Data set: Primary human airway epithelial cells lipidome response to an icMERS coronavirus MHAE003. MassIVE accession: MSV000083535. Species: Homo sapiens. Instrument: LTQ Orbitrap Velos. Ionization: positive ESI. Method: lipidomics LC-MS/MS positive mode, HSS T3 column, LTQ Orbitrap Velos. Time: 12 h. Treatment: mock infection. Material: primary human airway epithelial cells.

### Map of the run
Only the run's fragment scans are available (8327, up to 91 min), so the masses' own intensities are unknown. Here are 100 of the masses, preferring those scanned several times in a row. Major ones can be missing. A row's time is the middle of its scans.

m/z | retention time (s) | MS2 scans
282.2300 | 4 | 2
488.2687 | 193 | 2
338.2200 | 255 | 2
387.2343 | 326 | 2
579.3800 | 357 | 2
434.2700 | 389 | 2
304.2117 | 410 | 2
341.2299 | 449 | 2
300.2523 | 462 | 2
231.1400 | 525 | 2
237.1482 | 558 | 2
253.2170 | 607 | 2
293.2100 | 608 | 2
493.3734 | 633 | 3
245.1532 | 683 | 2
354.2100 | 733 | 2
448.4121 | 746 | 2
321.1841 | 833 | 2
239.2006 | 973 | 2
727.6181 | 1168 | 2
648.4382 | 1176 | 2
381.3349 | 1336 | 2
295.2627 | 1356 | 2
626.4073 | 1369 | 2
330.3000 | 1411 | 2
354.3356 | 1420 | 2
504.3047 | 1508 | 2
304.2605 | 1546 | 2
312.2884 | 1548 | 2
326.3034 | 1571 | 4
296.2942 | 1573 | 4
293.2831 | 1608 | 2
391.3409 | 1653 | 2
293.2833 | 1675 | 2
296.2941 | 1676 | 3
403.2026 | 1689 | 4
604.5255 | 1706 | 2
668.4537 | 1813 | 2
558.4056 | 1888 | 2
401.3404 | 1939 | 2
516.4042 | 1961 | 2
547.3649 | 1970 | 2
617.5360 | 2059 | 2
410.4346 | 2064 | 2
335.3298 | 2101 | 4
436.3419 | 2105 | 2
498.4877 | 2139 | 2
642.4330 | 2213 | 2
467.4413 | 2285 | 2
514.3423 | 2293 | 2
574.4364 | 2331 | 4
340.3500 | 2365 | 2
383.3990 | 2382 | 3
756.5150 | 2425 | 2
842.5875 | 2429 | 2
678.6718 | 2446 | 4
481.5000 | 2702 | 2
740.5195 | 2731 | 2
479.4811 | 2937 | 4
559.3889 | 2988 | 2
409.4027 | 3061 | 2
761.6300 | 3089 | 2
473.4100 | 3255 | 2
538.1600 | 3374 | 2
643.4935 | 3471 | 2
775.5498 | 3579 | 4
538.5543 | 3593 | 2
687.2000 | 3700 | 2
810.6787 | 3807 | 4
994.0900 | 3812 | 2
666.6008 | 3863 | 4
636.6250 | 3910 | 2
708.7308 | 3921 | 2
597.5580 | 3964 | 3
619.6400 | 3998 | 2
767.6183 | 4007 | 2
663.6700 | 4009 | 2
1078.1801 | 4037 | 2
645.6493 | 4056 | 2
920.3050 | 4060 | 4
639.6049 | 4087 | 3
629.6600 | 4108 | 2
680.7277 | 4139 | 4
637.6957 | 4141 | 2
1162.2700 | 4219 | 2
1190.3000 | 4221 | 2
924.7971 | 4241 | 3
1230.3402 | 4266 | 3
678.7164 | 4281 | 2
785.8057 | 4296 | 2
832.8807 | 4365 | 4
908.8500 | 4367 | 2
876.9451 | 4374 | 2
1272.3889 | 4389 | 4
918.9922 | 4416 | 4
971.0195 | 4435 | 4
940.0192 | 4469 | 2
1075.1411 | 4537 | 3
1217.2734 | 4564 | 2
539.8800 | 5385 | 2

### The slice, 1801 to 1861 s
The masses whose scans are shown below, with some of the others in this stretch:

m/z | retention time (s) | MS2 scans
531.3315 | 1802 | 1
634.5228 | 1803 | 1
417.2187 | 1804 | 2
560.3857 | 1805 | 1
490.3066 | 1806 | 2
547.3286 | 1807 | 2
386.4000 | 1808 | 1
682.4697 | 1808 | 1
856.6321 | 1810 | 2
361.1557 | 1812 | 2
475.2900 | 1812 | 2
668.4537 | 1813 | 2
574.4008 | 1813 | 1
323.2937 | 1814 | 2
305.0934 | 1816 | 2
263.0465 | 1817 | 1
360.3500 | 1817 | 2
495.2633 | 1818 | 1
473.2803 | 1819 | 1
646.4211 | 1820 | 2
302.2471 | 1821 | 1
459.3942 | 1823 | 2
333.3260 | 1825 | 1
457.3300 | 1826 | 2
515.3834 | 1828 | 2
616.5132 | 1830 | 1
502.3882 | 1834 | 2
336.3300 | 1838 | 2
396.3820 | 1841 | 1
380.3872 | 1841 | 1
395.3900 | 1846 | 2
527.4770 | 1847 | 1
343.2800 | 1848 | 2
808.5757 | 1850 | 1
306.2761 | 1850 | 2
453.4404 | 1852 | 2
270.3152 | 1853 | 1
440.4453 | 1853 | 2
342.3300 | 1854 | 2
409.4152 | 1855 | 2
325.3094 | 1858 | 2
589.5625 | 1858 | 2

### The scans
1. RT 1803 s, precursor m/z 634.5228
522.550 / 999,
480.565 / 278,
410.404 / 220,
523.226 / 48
Likely inorganic or metal-containing ion.

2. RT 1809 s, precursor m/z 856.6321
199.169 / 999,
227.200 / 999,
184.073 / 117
[M+NH4]+ of C44H86O14; probably CCCCCCCCCCCC(=O)OCCOCCOCCOCCOCCOCCOCCOCCOCCOCCOCCOC(=O)CCCCCCCCC or a near isomer.
Peak assignments:
  199.169 C12H23O2+
  227.200 C14H27O2+

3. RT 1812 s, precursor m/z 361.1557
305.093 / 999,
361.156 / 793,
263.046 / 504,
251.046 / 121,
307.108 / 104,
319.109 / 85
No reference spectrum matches. Tentative formulas, best first: C20H26O4P+, score 0.56. The first would be C20H25O4P as [M+H]+. Under C20H26O4P+: fragments: 319.109 C17H20O4P+, 307.108 C16H20O4P+, 305.093 C16H18O4P+, 263.046 C13H12O4P+, 251.046 C12H12O4P+. Losses from the precursor: C4H8 to 305.093.

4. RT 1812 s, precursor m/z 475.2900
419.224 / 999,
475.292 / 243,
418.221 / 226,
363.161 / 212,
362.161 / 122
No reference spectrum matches. Tentative formulas, best first: C24H43O9+, score 0.08.

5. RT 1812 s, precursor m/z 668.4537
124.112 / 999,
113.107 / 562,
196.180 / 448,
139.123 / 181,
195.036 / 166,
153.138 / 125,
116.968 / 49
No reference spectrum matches. No formula scored well. Fragments with one fitting formula: 153.138 C9H17N2+, 139.123 C8H15N2+, 124.112 C8H14N+, 113.107 C6H13N2+.

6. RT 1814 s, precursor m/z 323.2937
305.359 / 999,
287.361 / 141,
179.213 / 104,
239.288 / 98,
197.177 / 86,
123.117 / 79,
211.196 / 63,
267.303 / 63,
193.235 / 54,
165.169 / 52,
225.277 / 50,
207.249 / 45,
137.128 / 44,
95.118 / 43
Ion formula C21H39O2+; adduct and structure open. A better scan would help confirm this. Much of the strong signal is not assigned to this ion.

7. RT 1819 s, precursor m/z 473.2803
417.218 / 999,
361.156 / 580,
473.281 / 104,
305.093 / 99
C28H42O4P+; most likely C28H41O4P as [M+H]+. No structure assigned. Likely class: Organic phosphoric acids and derivatives.
Peak assignments:
  305.093 C16H18O4P+
  361.156 C20H26O4P+
  417.218 C24H34O4P+ (loss of C4H8)
  473.281 precursor
Candidates for C28H41O4P [M+H]+, with the chance of each:
  CC(C)(C)c1cc2c(c(C(C)(C)C)c1)OP(=O)(O)Oc1c-2cc(C(C)(C)C)cc1C(C)(C)C 49%
  CCCc1cc2c(c(C(C)(C)C)c1)OP(=O)(O)Oc1c(cc(CCC)cc1C(C)(C)C)CC2 3%
  something else 48%

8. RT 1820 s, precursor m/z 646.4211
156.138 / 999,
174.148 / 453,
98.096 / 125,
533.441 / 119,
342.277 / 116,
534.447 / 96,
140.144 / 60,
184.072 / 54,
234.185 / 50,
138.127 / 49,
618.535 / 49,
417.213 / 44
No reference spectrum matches. No formula scored well. Fragments with one fitting formula: 140.144 C9H18N+, 98.096 C6H12N+.

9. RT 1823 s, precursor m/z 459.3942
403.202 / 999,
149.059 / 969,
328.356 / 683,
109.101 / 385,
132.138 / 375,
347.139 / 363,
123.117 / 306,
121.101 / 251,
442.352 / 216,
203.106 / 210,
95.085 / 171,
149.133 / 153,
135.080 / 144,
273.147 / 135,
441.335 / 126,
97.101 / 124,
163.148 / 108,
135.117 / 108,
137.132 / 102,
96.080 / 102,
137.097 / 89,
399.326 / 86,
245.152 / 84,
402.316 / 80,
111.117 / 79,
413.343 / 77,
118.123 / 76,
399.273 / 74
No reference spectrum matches. No formula scored well. Fragments with one fitting formula: 163.148 C12H19+, 149.133 C11H17+, 137.132 C10H17+, 135.117 C10H15+, 132.138 C7H18NO+, 123.117 C9H15+, 121.101 C9H13+, 118.123 C6H16NO+, 111.117 C8H15+, 109.101 C8H13+, 97.101 C7H13+, 96.080 C6H10N+, 95.085 C7H11+.

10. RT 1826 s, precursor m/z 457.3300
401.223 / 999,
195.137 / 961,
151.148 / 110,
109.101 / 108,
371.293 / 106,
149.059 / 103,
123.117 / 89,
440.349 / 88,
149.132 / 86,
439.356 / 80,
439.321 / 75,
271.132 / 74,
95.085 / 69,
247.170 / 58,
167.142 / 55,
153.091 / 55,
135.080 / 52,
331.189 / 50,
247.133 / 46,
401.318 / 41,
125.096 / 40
Ion formula probably C29H45O4+. A better scan would help confirm this.
Peak assignments:
  95.085 C7H11+
  109.101 C8H13+
  123.117 C9H15+
  125.096 C8H13O+
  135.080 C9H11O+
  149.059 C9H9O2+
  149.132 C11H17+
  151.148 C11H19+
  153.091 C9H13O2+
  167.142 C11H19O+
  195.137 C12H19O2+
  247.133 C15H19O3+
  247.170 C16H23O2+
  271.132 C17H19O3+
  331.189 C20H27O4+
  371.293 C25H39O2+ (loss of C4H6O2)
  439.321 C29H43O3+ (loss of H2O)

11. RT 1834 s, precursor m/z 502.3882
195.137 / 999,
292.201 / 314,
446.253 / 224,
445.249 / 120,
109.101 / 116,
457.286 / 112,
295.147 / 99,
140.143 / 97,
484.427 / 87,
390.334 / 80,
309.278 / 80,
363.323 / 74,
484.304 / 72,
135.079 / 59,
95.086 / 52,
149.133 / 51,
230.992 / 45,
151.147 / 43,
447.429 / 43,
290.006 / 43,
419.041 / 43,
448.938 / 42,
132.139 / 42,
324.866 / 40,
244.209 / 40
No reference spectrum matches. Tentative formulas, best first: C31H52NO4+, score 0.60. Under C31H52NO4+: assigned ions: 390.334 C25H44NO2+, 363.323 C24H43O2+, 309.278 C20H37O2+, 195.137 C12H19O2+, 151.147 C11H19+, 149.133 C11H17+, 140.143 C9H18N+, 109.101 C8H13+, 95.086 C7H11+.

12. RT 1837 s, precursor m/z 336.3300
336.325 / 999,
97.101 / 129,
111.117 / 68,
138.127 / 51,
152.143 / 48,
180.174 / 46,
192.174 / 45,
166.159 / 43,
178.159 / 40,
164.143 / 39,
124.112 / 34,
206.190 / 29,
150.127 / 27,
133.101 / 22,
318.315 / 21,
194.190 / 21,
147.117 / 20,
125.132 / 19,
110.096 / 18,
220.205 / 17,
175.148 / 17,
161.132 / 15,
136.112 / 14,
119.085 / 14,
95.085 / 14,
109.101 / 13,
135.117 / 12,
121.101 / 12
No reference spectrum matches. No formula scored well. Fragments with one fitting formula: 136.112 C9H14N+, 135.117 C10H15+, 133.101 C10H13+, 125.132 C9H17+, 124.112 C8H14N+, 121.101 C9H13+, 119.085 C9H11+, 111.117 C8H15+, 110.096 C7H12N+, 109.101 C8H13+, 97.101 C7H13+, 95.085 C7H11+.

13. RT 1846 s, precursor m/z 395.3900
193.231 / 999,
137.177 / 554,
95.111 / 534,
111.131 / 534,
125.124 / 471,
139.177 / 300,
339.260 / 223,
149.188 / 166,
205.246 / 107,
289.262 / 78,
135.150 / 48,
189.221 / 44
Ion formula C26H51O2+; adduct and structure open. A better scan would help confirm this. Much of the strong signal is not assigned to this ion.

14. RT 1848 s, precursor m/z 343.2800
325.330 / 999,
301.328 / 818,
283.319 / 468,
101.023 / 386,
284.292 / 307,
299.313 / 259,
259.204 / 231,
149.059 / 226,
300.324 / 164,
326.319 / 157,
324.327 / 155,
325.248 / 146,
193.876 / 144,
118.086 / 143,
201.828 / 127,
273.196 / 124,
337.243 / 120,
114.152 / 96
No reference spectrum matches. No formula scored well. Fragments with one fitting formula: 118.086 C5H12NO2+, 101.023 C4H5O3+.

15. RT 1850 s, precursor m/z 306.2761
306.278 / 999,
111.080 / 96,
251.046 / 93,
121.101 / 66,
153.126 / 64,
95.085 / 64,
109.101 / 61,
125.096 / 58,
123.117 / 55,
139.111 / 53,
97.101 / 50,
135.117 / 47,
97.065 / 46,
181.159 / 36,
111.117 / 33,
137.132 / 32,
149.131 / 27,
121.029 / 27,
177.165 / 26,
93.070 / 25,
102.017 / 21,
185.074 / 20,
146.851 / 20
Ion formula probably C20H36NO+.
Peak assignments:
  93.070 C7H9+
  95.085 C7H11+
  97.065 C6H9O+
  97.101 C7H13+
  109.101 C8H13+
  111.080 C7H11O+
  111.117 C8H15+
  121.101 C9H13+
  123.117 C9H15+
  125.096 C8H13O+
  135.117 C10H15+
  137.132 C10H17+
  139.111 C9H15O+
  177.165 C13H21+
  181.159 C12H21O+
  306.278 precursor

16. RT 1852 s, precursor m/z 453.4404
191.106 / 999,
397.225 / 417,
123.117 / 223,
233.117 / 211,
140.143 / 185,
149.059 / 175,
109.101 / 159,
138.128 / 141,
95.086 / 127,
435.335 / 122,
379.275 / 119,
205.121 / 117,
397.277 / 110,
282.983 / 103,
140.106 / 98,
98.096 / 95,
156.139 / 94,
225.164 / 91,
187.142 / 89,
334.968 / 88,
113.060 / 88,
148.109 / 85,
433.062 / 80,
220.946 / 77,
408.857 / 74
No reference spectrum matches. No formula scored well. Fragments with one fitting formula: 156.139 C9H18NO+, 140.143 C9H18N+, 138.128 C9H16N+, 123.117 C9H15+, 113.060 C6H9O2+, 109.101 C8H13+, 98.096 C6H12N+, 95.086 C7H11+.

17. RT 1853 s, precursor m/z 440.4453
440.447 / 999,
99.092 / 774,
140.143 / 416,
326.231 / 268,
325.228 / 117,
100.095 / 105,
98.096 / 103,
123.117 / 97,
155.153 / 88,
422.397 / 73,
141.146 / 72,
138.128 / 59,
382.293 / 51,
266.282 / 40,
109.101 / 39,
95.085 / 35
Ion formula probably C28H58NO2+. A better scan would help confirm this.

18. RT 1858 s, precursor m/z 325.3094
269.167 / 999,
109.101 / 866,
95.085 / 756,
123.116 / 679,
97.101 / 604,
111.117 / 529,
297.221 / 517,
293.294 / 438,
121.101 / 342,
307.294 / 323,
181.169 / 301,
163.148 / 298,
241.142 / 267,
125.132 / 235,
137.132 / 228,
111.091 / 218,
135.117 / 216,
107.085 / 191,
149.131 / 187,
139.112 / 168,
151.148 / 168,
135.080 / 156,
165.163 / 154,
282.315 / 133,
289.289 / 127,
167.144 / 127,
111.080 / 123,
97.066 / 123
C21H41O2+; most likely C21H40O2 as [M+H]+. No structure assigned.
Peak assignments:
  95.085 C7H11+
  97.066 C6H9O+
  97.101 C7H13+
  107.085 C8H11+
  109.101 C8H13+
  111.080 C7H11O+
  111.117 C8H15+
  121.101 C9H13+
  123.116 C9H15+
  125.132 C9H17+
  135.117 C10H15+
  137.132 C10H17+
  139.112 C9H15O+
  149.131 C11H17+
  151.148 C11H19+
  163.148 C12H19+
  165.163 C12H21+
  167.144 C11H19O+
  289.289 C21H37+ (loss of 2 H2O)

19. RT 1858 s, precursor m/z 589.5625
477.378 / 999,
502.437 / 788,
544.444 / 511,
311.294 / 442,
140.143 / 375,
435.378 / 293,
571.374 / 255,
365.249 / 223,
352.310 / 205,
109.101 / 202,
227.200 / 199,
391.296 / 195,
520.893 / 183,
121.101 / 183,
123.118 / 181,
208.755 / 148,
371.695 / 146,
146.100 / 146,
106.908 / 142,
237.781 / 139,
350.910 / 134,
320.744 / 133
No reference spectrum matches. No formula scored well. Fragments with one fitting formula: 140.143 C9H18N+, 121.101 C9H13+, 109.101 C8H13+.

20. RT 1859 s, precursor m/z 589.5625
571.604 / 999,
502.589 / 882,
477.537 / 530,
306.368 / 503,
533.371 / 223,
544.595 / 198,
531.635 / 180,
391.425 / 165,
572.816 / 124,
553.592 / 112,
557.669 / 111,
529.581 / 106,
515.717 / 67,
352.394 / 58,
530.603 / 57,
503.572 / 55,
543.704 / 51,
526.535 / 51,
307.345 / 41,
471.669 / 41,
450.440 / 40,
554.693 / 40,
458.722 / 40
Likely inorganic or metal-containing ion.

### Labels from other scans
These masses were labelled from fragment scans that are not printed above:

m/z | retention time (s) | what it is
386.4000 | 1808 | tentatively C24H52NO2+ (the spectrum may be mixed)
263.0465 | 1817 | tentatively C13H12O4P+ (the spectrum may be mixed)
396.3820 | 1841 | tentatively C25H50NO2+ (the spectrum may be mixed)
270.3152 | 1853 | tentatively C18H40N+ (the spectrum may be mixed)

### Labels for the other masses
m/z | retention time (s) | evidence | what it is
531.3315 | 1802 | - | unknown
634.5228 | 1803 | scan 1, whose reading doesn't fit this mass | unknown
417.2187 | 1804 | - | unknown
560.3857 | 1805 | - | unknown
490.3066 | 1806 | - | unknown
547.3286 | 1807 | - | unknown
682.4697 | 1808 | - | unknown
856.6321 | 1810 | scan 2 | likely CCCCCCCCCCCC(=O)OCCOCCOCCOCCOCCOCCOCCOCCOCCOCCOCCOC(=O)CCCCCCCCC or an isomer, C44H86O14 [M+NH4]+, usually a lab contaminant
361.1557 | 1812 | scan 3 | unknown
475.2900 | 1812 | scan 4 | unknown
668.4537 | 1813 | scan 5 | unknown
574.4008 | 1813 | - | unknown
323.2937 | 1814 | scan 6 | probably C21H39O2+ (the spectrum may be mixed)
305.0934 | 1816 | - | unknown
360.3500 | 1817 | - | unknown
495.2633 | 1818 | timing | probably [M+Na]+ of the molecule that gives 473.2803 (C28H41O4P)
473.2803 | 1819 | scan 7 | probably C28H41O4P [M+H]+
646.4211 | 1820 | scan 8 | unknown
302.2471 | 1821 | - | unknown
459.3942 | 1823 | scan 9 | unknown
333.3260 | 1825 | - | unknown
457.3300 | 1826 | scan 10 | tentatively C29H45O4+
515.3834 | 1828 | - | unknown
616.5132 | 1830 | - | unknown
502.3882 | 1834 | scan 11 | unknown
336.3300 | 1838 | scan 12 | unknown
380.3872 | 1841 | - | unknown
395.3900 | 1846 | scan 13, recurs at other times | probably C26H51O2+ (the spectrum may be mixed) (perhaps background, or a peak's tail)
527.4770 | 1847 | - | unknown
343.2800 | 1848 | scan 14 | unknown
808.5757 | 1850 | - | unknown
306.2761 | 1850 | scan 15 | tentatively C20H36NO+
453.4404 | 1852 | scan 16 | unknown
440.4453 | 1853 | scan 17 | tentatively C28H58NO2+
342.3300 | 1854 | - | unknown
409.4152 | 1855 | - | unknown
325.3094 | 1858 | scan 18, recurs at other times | probably C21H40O2 [M+H]+ (perhaps background, or a peak's tail)
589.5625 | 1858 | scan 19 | unknown

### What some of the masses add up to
- At 1819 s, 2 masses probably come from one molecule, C28H41O4P: 473.2803 [M+H]+ and 495.2633 [M+Na]+.